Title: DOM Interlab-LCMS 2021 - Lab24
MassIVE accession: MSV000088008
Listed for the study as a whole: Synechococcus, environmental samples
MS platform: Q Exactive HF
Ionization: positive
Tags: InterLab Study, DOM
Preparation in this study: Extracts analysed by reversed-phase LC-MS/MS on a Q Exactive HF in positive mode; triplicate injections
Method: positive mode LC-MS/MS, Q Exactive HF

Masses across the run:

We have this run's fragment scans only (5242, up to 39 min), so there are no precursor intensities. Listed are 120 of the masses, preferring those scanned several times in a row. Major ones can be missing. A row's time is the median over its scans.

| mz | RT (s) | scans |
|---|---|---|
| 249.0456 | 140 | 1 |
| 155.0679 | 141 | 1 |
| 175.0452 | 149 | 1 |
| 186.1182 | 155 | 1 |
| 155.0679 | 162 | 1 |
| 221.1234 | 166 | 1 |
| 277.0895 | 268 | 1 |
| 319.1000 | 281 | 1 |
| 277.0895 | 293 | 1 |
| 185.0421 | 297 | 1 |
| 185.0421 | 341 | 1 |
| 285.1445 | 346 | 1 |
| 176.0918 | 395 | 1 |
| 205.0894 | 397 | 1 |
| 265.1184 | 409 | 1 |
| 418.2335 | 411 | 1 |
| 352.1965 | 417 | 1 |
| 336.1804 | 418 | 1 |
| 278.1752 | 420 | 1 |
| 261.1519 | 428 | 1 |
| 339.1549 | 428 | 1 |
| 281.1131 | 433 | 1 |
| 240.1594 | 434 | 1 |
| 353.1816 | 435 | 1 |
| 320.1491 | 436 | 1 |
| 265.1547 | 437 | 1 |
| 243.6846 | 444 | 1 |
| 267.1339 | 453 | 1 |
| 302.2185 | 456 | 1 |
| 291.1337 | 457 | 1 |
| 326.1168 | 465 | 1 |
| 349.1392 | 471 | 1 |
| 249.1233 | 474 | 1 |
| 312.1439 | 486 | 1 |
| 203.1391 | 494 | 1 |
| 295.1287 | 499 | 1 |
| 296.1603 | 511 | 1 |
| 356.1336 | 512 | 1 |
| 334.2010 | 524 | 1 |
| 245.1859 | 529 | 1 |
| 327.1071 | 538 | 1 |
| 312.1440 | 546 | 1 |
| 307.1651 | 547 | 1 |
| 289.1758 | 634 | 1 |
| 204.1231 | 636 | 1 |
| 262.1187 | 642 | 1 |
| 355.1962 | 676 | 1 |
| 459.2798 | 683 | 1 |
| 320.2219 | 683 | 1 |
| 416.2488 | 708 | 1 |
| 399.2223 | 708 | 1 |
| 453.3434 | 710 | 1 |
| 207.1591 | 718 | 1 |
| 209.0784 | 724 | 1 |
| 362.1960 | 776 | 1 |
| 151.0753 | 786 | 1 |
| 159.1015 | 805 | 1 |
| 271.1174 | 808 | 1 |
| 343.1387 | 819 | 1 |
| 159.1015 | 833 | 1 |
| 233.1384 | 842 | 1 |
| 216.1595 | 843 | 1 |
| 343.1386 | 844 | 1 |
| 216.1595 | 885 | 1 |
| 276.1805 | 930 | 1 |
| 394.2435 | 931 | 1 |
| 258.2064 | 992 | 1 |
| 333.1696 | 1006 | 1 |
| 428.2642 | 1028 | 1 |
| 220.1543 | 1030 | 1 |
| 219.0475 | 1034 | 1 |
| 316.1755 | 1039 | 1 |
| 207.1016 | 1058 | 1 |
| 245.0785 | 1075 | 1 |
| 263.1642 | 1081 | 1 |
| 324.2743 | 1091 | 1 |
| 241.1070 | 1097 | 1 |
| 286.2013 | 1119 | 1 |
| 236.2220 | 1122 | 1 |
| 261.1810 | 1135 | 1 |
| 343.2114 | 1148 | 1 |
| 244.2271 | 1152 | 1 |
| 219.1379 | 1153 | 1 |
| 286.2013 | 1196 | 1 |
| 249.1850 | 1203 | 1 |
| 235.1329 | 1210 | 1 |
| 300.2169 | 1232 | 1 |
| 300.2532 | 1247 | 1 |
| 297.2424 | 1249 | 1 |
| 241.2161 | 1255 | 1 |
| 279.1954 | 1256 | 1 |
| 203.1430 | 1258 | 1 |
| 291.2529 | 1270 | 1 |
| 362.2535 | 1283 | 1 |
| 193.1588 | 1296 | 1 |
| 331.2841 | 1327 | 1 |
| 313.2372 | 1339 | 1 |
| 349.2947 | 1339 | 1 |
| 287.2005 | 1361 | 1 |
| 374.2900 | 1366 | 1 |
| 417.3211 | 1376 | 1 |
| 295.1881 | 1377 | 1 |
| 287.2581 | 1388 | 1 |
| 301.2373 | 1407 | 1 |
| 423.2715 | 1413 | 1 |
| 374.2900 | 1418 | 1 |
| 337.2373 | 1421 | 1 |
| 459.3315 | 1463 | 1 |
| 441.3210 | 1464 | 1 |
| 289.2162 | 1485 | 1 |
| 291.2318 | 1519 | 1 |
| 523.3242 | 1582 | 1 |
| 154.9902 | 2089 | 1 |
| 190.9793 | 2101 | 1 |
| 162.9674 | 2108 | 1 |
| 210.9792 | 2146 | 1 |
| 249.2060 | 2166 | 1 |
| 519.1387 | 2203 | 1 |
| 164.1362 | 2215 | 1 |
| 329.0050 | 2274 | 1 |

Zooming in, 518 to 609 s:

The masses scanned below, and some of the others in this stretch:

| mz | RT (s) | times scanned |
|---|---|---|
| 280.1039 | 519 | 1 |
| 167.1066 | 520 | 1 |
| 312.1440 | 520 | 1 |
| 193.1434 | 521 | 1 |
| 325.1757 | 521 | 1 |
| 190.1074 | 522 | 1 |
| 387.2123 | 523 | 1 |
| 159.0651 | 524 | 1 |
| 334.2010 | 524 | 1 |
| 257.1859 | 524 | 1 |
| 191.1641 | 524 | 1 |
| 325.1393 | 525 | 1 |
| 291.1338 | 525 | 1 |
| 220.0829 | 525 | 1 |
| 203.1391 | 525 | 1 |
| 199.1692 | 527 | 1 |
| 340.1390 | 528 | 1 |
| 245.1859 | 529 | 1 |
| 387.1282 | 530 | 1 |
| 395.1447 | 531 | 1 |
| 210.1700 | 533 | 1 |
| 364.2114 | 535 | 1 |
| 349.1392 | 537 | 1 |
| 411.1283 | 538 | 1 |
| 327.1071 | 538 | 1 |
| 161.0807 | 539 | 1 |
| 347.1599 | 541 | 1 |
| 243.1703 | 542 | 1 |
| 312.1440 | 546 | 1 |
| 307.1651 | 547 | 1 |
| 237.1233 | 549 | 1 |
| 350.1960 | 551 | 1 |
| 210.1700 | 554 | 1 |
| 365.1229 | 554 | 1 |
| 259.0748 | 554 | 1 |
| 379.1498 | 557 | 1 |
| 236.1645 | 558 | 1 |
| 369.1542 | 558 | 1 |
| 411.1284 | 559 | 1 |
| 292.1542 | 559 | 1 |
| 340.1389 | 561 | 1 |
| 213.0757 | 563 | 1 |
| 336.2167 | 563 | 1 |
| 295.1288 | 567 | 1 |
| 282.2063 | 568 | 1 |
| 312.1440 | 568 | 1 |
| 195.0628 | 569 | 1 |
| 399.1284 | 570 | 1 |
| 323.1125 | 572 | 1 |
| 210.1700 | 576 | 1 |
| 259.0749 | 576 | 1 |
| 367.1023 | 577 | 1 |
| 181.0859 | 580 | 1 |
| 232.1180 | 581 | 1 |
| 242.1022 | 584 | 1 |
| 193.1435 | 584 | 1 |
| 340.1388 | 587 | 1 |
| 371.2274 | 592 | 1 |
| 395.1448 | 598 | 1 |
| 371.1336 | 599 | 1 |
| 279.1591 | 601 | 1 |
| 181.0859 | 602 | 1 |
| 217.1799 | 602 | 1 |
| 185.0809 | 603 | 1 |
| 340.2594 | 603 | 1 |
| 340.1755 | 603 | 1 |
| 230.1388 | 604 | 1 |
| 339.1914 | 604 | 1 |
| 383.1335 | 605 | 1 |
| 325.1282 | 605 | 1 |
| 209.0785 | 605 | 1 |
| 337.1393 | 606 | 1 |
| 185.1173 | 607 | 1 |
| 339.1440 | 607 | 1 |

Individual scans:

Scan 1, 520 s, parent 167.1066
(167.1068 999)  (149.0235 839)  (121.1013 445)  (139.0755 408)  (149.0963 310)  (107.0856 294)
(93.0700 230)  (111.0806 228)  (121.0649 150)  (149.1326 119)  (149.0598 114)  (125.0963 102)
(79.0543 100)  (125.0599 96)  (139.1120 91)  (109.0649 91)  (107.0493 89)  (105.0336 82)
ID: C10H15O2+; most likely C10H14O2 as [M+H]+. No structure assigned. Confidence 0.78.
Assigned peaks: 79.0543 C6H7+ (C4H8O2 lost); 93.0700 C7H9+ (C3H6O2 lost); 105.0336 C7H5O+; 107.0493 C7H7O+ (C3H8O lost); 107.0856 C8H11+ (C2H4O2 lost); 109.0649 C7H9O+ (C3H6O lost); 111.0806 C7H11O+ (C3H4O lost); 121.0649 C8H9O+ (C2H6O lost); 121.1013 C9H13+ (CH2O2 lost); 125.0599 C7H9O2+ (C3H6 lost); 125.0963 C8H13O+ (C2H2O lost); 139.0755 C8H11O2+ (C2H4 lost); 139.1120 C9H15O+ (CO lost); 149.0963 C10H13O+ (H2O lost); 167.1068 C10H15O2+ (precursor)

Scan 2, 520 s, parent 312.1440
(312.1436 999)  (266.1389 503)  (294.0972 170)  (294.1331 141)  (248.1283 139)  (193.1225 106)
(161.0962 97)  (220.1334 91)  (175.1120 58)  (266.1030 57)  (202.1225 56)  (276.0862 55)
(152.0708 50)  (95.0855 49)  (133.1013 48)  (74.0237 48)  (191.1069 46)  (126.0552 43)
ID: [M+H]+ of C15H21NO6; best candidate, uncertain: Domoic acid, CC(=CC=CC(C)C(=O)O)C1CNC(C(=O)O)C1CC(=O)O. Confidence 0.56. Likely class: Carboxylic acids and derivatives.
Candidates for C15H21NO6 [M+H]+, with the chance of each: Domoic acid, CC(=CC=CC(C)C(=O)O)C1CNC(C(=O)O)C1CC(=O)O (56%); something else (44%)
Assigned peaks: 74.0237 C2H4NO2+; 95.0855 C7H11+; 126.0552 C6H8NO2+; 133.1013 C10H13+; 152.0708 C8H10NO2+; 161.0962 C11H13O+; 175.1120 C12H15O+; 191.1069 C12H15O2+; 193.1225 C12H17O2+; 202.1225 C13H16NO+; 220.1334 C13H18NO2+ (C2H4O4 lost); 248.1283 C14H18NO3+ (CH2O2 + H2O lost); 266.1030 C13H16NO5+ (C2H6O lost); 266.1389 C14H20NO4+ (CH2O2 lost); 294.1331 C15H20NO5+ (H2O lost); 312.1436 C15H22NO6+ (precursor)

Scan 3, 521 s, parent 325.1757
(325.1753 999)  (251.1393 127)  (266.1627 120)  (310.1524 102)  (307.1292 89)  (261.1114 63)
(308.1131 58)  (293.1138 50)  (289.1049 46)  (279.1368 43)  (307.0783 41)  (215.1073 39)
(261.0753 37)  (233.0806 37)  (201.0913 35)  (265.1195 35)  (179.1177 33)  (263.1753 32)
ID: Ion formula probably C16H25N2O5+. This ion alone may not settle the call. Confidence 0.59.
Assigned peaks: 179.1177 C10H15N2O+; 201.0913 C13H13O2+; 215.1073 C14H15O2+; 233.0806 C13H13O4+; 251.1393 C13H19N2O3+ (C3H6O2 lost); 261.1114 C15H17O4+; 263.1753 C15H23N2O2+ (CH2O3 lost); 266.1627 C14H22N2O3+•; 310.1524 C15H22N2O5+•; 325.1753 C16H25N2O5+ (precursor)

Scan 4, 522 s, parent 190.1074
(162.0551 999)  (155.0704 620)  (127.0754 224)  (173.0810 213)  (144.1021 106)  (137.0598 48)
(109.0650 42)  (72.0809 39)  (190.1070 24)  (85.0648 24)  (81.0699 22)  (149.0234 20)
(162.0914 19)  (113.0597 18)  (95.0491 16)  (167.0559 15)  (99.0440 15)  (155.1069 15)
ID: C8H16NO4+; most likely C8H12O4 as [M+NH4]+. No structure assigned. Confidence 0.94.
Assigned peaks: 109.0650 C7H9O+; 127.0754 C7H11O2+ (CH5NO2 lost); 137.0598 C8H9O2+ (2 H2O + NH3 lost); 155.0704 C8H11O3+ (H2O + NH3 lost); 173.0810 C8H13O4+ (NH3 lost); 190.1070 C8H16NO4+ (precursor)

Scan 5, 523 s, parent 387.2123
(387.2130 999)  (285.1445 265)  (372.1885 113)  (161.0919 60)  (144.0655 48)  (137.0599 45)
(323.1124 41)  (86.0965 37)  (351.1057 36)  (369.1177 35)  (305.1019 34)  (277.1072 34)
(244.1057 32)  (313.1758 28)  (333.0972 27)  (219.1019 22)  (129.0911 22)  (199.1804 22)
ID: Small ions: 161.0919 C6H13N2O3+, 144.0655 C6H10NO3+, 137.0599 C8H9O2+, 129.0911 C7H13O2+, 86.0965 C5H12N+. Tentative formulas, best first: C18H31N2O7+ 0.15. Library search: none.

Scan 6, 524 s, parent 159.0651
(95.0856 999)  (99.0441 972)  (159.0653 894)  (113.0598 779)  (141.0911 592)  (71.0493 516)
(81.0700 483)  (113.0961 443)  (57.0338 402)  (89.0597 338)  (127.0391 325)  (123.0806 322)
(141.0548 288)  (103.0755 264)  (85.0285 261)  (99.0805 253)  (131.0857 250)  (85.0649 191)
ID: The ion is C7H11O4+. Confidence 1.00.
Assigned peaks: 57.0338 C3H5O+; 71.0493 C4H7O+ (C3H4O3 lost); 81.0700 C6H9+ (CH2O4 lost); 85.0285 C4H5O2+ (C3H6O2 lost); 85.0649 C5H9O+ (C2H2O3 lost); 89.0597 C4H9O2+ (C3H2O2 lost); 99.0441 C5H7O2+ (C2H4O2 lost); 103.0755 C5H11O2+ (C2O2 lost); 113.0598 C6H9O2+ (CH2O2 lost); 127.0391 C6H7O3+ (CH4O lost); 141.0548 C7H9O3+ (H2O lost); 159.0653 C7H11O4+ (precursor)

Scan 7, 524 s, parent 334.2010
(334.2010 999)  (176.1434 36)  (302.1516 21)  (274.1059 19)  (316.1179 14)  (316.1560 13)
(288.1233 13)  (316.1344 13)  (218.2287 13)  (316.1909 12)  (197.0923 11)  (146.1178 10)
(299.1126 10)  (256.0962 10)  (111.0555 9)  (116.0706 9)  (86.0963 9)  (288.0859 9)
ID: Ion formula probably C19H28NO4+. A better scan would help confirm this.

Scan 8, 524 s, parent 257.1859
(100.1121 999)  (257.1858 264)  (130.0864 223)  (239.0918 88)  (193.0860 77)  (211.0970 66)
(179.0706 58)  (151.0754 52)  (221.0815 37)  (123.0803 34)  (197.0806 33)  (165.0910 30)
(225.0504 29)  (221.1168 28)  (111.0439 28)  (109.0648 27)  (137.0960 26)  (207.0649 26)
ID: C13H25N2O3+; most likely C13H24N2O3 as [M+H]+. No structure assigned. Confidence 0.70.
Candidates for C13H24N2O3 [M+H]+, with the chance of each: CCC(C)C(NC)C(=O)N1CCCC1C(=O)OC (in silico) (12%); something else (88%)
Assigned peaks: 100.1121 C6H14N+; 130.0864 C6H12NO2+; 257.1858 C13H25N2O3+ (precursor)

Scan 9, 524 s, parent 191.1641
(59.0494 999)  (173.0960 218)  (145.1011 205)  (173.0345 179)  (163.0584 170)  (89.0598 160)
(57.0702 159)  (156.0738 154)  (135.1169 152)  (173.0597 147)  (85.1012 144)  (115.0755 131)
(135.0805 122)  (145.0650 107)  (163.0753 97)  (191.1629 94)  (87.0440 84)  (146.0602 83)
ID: C10H23O3+; most likely C10H22O3 as [M+H]+. No structure assigned.

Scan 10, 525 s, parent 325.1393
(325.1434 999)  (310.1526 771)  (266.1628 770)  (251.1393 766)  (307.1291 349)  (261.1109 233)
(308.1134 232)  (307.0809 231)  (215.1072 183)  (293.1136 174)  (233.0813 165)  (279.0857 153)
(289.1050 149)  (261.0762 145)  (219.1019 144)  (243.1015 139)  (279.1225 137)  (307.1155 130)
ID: The ion is C15H21N2O6+. Confidence 0.94.
Assigned peaks: 215.1072 C14H15O2+; 219.1019 C13H15O3+; 233.0813 C13H13O4+ (C2H8N2O2 lost); 251.1393 C13H19N2O3+ (C2H2O3 lost); 261.0762 C14H13O5+; 279.0857 C14H15O6+ (CH6N2 lost); 293.1136 C14H17N2O5+ (CH4O lost); 307.1291 C15H19N2O5+ (H2O lost); 308.1134 C15H18NO6+ (NH3 lost); 325.1434 C15H21N2O6+ (precursor)

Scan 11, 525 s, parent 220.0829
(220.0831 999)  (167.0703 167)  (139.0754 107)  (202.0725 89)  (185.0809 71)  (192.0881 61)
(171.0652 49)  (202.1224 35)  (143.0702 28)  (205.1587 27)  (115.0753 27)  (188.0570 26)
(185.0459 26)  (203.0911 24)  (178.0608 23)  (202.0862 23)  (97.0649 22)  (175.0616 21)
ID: C9H10N5O2+; most likely C9H9N5O2 as [M+H]+. No structure assigned.

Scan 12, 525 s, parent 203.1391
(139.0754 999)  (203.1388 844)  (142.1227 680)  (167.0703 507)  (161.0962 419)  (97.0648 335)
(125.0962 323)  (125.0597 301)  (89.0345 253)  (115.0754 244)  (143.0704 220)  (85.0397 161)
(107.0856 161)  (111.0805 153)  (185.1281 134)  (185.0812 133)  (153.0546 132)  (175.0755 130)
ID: Ion formula probably C9H19N2O3+. Confidence 0.82.
Assigned peaks: 85.0397 C3H5N2O+; 89.0345 C2H5N2O2+; 97.0648 C6H9O+; 107.0856 C8H11+; 111.0805 C7H11O+ (C2H8N2O2 lost); 115.0754 C6H11O2+ (C3H8N2O lost); 125.0597 C7H9O2+; 125.0962 C8H13O+ (CH6N2O2 lost); 139.0754 C8H11O2+; 142.1227 C8H16NO+ (CH3NO2 lost); 143.0704 C7H11O3+ (C2H8N2 lost); 185.1281 C9H17N2O2+ (H2O lost); 203.1388 C9H19N2O3+ (precursor)

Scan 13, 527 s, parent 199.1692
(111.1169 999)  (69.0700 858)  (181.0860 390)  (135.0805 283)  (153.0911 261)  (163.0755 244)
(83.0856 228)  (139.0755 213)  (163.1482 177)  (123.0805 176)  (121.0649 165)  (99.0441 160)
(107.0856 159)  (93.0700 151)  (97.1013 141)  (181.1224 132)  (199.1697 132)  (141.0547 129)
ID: [M+H]+ of C12H22O2; a weak lead is 5-Dodecanolide, CCCCCCCC1CCCC(=O)O1 or something close to it. Confidence 0.65. Likely class: Lactones.
Candidates for C12H22O2 [M+H]+, with the chance of each: 5-Dodecanolide, CCCCCCCC1CCCC(=O)O1 (32%); 5,5-dibutyloxolan-2-one, CCCCC1(CCCC)CCC(=O)O1 (4%); something else (64%)
Assigned peaks: 69.0700 C5H9+; 83.0856 C6H11+; 93.0700 C7H9+; 97.1013 C7H13+; 99.0441 C5H7O2+; 107.0856 C8H11+; 111.1169 C8H15+ (C4H8O2 lost); 163.1482 C12H19+ (2 H2O lost); 199.1697 C12H23O2+ (precursor)

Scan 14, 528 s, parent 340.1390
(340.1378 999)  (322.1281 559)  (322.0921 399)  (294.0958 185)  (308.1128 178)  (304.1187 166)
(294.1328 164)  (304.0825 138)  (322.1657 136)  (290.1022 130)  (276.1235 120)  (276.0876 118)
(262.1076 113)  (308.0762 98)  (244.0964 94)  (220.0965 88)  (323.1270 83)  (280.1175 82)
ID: C16H22NO7+; most likely C16H21NO7 as [M+H]+. No structure assigned. Confidence 0.90.
Assigned peaks: 220.0965 C12H14NO3+; 244.0964 C14H14NO3+; 262.1076 C14H16NO4+ (C2H6O3 lost); 276.0876 C14H14NO5+; 276.1235 C15H18NO4+ (CH2O2 + H2O lost); 280.1175 C14H18NO5+ (C2H4O2 lost); 290.1022 C15H16NO5+; 294.1328 C15H20NO5+ (CH2O2 lost); 304.1187 C16H18NO5+ (2 H2O lost); 308.1128 C15H18NO6+ (CH4O lost); 322.1281 C16H20NO6+ (H2O lost); 340.1378 C16H22NO7+ (precursor)

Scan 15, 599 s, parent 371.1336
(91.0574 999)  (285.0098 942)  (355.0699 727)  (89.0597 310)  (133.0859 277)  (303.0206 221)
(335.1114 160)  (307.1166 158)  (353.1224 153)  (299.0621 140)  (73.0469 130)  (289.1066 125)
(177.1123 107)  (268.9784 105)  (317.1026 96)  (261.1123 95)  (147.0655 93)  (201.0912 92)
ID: Ion formula probably C17H23O9+. Some main peaks are unassigned, so the spectrum may be mixed.

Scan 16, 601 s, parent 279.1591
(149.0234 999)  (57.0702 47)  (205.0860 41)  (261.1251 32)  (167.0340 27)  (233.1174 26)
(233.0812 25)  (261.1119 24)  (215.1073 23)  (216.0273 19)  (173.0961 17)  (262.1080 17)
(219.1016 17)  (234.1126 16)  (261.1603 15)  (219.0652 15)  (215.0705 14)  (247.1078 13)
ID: [M+H]+ of C16H22O4; a weak lead is Dibutyl phthalate, CCCCOC(=O)c1ccccc1C(=O)OCCCC or something close to it. Confidence 0.52. Likely class: Benzene and substituted derivatives.
Candidates for C16H22O4 [M+H]+, with the chance of each: Dibutyl phthalate, CCCCOC(=O)c1ccccc1C(=O)OCCCC (24%); Octyl hydrogen phthalate, CCCCCCCCOC(=O)c1ccccc1C(=O)O (9%); Diisobutyl phthalate, CC(C)COC(=O)c1ccccc1C(=O)OCC(C)C (5%); Butyl isobutyl phthalate, CCCCOC(=O)c1ccccc1C(=O)OCC(C)C (4%); something else (58%)
Assigned peaks: 57.0702 C4H9+; 149.0234 C8H5O3+; 205.0860 C12H13O3+ (C4H10O lost)

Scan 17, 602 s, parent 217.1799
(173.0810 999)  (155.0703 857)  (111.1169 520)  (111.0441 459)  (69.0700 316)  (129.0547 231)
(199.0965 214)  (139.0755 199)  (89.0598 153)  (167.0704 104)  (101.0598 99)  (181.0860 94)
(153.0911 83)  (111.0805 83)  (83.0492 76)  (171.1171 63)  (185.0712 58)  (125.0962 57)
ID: C12H25O3+; most likely C12H24O3 as [M+H]+. No structure assigned.

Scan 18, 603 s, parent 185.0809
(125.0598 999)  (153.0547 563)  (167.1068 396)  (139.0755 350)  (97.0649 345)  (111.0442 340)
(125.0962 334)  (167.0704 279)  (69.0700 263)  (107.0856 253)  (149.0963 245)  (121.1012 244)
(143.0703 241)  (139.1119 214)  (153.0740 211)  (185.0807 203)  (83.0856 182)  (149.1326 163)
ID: C9H13O4+; most likely C9H12O4 as [M+H]+. No structure assigned. Confidence 0.82.
Assigned peaks: 69.0700 C5H9+; 83.0856 C6H11+; 97.0649 C6H9O+ (C3H4O3 lost); 107.0856 C8H11+ (CH2O4 lost); 111.0442 C6H7O2+ (C3H6O2 lost); 125.0598 C7H9O2+ (C2H4O2 lost); 139.0755 C8H11O2+ (CH2O2 lost); 143.0703 C7H11O3+ (C2H2O lost); 153.0547 C8H9O3+ (CH4O lost); 167.0704 C9H11O3+ (H2O lost); 185.0807 C9H13O4+ (precursor)

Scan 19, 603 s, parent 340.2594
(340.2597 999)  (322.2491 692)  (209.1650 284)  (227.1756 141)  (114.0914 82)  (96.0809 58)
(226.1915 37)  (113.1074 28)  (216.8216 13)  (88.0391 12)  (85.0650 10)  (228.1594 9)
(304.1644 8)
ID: [M+H]+ of C18H33N3O3, probably O=C1CCCCCNC(=O)CCCCCNC(=O)CCCCCN1. Confidence 0.74.
Candidates for C18H33N3O3 [M+H]+, with the chance of each: O=C1CCCCCNC(=O)CCCCCNC(=O)CCCCCN1 (74%); something else (26%)
Assigned peaks: 96.0809 C6H10N+; 113.1074 C6H13N2+; 114.0914 C6H12NO+; 209.1650 C12H21N2O+; 226.1915 C12H24N3O+; 227.1756 C12H23N2O2+; 322.2491 C18H32N3O2+ (H2O lost); 340.2597 C18H34N3O3+ (precursor)

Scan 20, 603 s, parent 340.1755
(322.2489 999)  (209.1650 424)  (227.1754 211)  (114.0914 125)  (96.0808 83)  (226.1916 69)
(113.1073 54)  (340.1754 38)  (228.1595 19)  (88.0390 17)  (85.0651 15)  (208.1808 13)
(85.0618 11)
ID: Small ions: 114.0914 C6H12NO+, 113.1073 C6H13N2+, 96.0808 C6H10N+. No formula scored well. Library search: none.

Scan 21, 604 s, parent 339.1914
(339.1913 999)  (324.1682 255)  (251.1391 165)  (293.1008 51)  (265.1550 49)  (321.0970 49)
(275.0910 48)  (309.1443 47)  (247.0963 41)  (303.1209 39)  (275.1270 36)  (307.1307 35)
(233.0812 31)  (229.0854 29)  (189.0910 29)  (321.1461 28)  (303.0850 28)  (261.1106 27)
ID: Tentative formulas, best first: C17H27N2O5+ 0.27. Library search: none.

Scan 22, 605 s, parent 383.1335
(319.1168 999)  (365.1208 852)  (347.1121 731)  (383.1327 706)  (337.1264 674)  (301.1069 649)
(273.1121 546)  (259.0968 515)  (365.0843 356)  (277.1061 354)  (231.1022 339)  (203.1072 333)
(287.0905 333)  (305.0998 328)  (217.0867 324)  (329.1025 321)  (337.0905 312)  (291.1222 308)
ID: C18H23O9+; most likely C18H22O9 as [M+H]+. No structure assigned. Confidence 0.94.
Assigned peaks: 203.1072 C13H15O2+; 217.0867 C13H13O3+; 231.1022 C14H15O3+; 259.0968 C15H15O4+; 273.1121 C16H17O4+; 291.1222 C16H19O5+ (C2H4O4 lost); 301.1069 C17H17O5+; 329.1025 C18H17O6+ (3 H2O lost); 347.1121 C18H19O7+ (2 H2O lost); 383.1327 C18H23O9+ (precursor)

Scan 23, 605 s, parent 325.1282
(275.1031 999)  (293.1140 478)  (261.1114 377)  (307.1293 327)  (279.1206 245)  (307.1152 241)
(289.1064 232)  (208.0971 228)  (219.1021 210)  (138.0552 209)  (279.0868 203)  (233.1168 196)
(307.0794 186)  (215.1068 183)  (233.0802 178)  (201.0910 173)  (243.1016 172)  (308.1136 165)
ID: Ion formula probably C16H21O7+. The call may need more than this one scan.

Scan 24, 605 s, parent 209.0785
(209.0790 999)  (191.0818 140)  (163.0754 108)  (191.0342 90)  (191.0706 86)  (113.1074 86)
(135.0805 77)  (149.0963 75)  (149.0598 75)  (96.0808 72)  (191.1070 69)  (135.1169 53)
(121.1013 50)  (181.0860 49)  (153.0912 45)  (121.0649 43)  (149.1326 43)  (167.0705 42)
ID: Ion formula probably C9H14NaO4+.

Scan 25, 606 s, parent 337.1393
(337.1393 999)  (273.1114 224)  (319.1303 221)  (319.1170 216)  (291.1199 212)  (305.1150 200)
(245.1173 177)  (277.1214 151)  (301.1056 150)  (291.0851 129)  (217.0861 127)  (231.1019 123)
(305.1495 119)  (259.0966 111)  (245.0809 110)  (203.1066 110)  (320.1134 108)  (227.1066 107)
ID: C16H21N2O6+; most likely C16H20N2O6 as [M+H]+. No structure assigned. A better scan would help confirm this. Confidence 0.73.
Assigned peaks: 203.1066 C13H15O2+; 217.0861 C13H13O3+; 227.1066 C15H15O2+; 231.1019 C14H15O3+; 245.0809 C14H13O4+ (C2H8N2O2 lost); 245.1173 C15H17O3+ (CH4N2O3 lost); 259.0966 C15H15O4+ (CH6N2O2 lost); 320.1134 C16H18NO6+ (NH3 lost); 337.1393 C16H21N2O6+ (precursor)

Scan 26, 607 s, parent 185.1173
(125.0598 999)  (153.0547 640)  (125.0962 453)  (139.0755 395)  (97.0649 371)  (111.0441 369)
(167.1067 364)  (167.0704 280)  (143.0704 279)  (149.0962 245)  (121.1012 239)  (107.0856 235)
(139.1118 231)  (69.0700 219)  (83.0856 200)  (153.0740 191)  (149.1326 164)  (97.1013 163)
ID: C10H17O3+; most likely C10H16O3 as [M+H]+. No structure assigned. Confidence 0.76.
Assigned peaks: 69.0700 C5H9+; 83.0856 C6H11+; 97.0649 C6H9O+ (C4H8O2 lost); 97.1013 C7H13+ (C3H4O3 lost); 107.0856 C8H11+ (C2H6O3 lost); 111.0441 C6H7O2+ (C4H10O lost); 121.1012 C9H13+ (CH2O2 + H2O lost); 125.0598 C7H9O2+ (C3H8O lost); 125.0962 C8H13O+ (C2H4O2 lost); 139.0755 C8H11O2+ (C2H6O lost); 139.1118 C9H15O+ (CH2O2 lost); 143.0704 C7H11O3+ (C3H6 lost); 149.0962 C10H13O+ (2 H2O lost); 167.1067 C10H15O2+ (H2O lost)

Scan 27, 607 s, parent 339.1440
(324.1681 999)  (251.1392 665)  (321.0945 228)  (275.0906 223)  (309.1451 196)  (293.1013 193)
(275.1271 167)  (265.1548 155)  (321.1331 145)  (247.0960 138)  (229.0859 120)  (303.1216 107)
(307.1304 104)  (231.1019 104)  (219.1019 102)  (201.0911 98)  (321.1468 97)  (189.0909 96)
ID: Ion formula probably C17H23O7+.

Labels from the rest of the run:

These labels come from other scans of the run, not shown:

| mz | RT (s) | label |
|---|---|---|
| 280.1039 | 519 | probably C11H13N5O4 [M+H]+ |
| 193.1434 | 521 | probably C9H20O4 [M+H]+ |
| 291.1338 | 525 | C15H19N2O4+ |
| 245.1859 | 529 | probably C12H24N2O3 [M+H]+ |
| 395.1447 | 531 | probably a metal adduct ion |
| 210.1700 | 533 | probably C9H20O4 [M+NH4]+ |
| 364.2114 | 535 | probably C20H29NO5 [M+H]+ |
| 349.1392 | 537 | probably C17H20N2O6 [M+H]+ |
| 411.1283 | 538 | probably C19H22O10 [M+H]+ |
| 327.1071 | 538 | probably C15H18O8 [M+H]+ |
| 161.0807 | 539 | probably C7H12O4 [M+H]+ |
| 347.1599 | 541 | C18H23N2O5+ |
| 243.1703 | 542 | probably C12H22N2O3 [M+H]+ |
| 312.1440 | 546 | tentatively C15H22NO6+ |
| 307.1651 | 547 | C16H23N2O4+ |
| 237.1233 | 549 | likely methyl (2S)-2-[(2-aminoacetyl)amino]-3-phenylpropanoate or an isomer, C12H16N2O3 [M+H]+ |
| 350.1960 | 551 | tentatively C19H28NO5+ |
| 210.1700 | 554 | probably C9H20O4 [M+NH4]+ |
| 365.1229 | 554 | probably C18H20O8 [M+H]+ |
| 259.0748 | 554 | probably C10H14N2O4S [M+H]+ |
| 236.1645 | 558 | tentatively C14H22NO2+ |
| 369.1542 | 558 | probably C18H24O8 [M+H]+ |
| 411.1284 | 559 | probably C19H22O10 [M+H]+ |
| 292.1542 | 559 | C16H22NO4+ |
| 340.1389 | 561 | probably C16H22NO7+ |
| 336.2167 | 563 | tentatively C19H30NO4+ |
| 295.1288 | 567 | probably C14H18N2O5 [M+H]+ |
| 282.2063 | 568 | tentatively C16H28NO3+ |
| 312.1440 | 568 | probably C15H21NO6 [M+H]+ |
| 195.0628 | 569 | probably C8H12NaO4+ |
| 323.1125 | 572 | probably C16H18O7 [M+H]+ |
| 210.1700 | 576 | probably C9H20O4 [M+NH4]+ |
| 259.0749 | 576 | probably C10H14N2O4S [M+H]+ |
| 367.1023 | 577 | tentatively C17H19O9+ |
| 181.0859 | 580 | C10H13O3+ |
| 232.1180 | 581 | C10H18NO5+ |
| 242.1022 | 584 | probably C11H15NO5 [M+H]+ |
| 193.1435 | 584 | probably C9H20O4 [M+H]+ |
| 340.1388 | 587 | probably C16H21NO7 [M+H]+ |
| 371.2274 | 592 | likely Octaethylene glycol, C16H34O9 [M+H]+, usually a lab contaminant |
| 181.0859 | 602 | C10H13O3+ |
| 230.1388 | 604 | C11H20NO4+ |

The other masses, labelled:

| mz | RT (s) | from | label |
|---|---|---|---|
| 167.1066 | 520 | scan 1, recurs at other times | probably C10H14O2 [M+H]+ (perhaps background, or a peak's tail) |
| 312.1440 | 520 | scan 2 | tentatively Domoic acid, C15H21NO6 [M+H]+ |
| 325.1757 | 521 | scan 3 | tentatively C16H25N2O5+ |
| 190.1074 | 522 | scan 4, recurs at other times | probably C8H12O4 [M+NH4]+ (perhaps background, or a peak's tail) |
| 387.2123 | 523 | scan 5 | unknown |
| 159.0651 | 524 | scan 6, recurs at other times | C7H11O4+ (perhaps background, or a peak's tail) |
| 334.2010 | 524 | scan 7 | tentatively C19H28NO4+ |
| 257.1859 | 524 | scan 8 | probably C13H24N2O3 [M+H]+ |
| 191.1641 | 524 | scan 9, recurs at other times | probably C10H22O3 [M+H]+ (perhaps background, or a peak's tail) |
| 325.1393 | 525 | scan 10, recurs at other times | C15H21N2O6+ (perhaps background, or a peak's tail) |
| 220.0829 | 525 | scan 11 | probably C9H9N5O2 [M+H]+ |
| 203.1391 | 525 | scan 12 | tentatively C9H19N2O3+ |
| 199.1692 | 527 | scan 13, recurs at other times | tentatively 5-Dodecanolide or an isomer, C12H22O2 [M+H]+ (perhaps background, or a peak's tail) |
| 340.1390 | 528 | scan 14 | probably C16H21NO7 [M+H]+ |
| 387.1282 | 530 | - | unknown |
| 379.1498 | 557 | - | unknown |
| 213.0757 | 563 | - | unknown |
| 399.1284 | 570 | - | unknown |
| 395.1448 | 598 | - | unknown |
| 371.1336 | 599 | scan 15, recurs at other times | tentatively C17H23O9+ (the spectrum may be mixed) (perhaps background, or a peak's tail) |
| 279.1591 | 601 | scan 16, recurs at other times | tentatively Dibutyl phthalate or an isomer, C16H22O4 [M+H]+, usually a lab contaminant (perhaps background, or a peak's tail) |
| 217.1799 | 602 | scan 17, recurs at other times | probably C12H24O3 [M+H]+ (perhaps background, or a peak's tail) |
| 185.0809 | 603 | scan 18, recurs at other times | probably C9H12O4 [M+H]+ (perhaps background, or a peak's tail) |
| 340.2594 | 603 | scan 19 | likely O=C1CCCCCNC(=O)CCCCCNC(=O)CCCCCN1, C18H33N3O3 [M+H]+, usually a lab contaminant |
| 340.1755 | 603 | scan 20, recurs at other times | unknown (perhaps background, or a peak's tail) |
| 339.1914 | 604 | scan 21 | unknown |
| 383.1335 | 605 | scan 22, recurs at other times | probably C18H22O9 [M+H]+ (perhaps background, or a peak's tail) |
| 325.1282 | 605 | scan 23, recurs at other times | tentatively C16H21O7+ (perhaps background, or a peak's tail) |
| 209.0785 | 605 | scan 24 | tentatively C9H14NaO4+ |
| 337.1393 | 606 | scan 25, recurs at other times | probably C16H20N2O6 [M+H]+ (perhaps background, or a peak's tail) |
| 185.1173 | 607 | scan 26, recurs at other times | probably C10H16O3 [M+H]+ (perhaps background, or a peak's tail) |
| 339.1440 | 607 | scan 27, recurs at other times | tentatively C17H23O7+ (perhaps background, or a peak's tail) |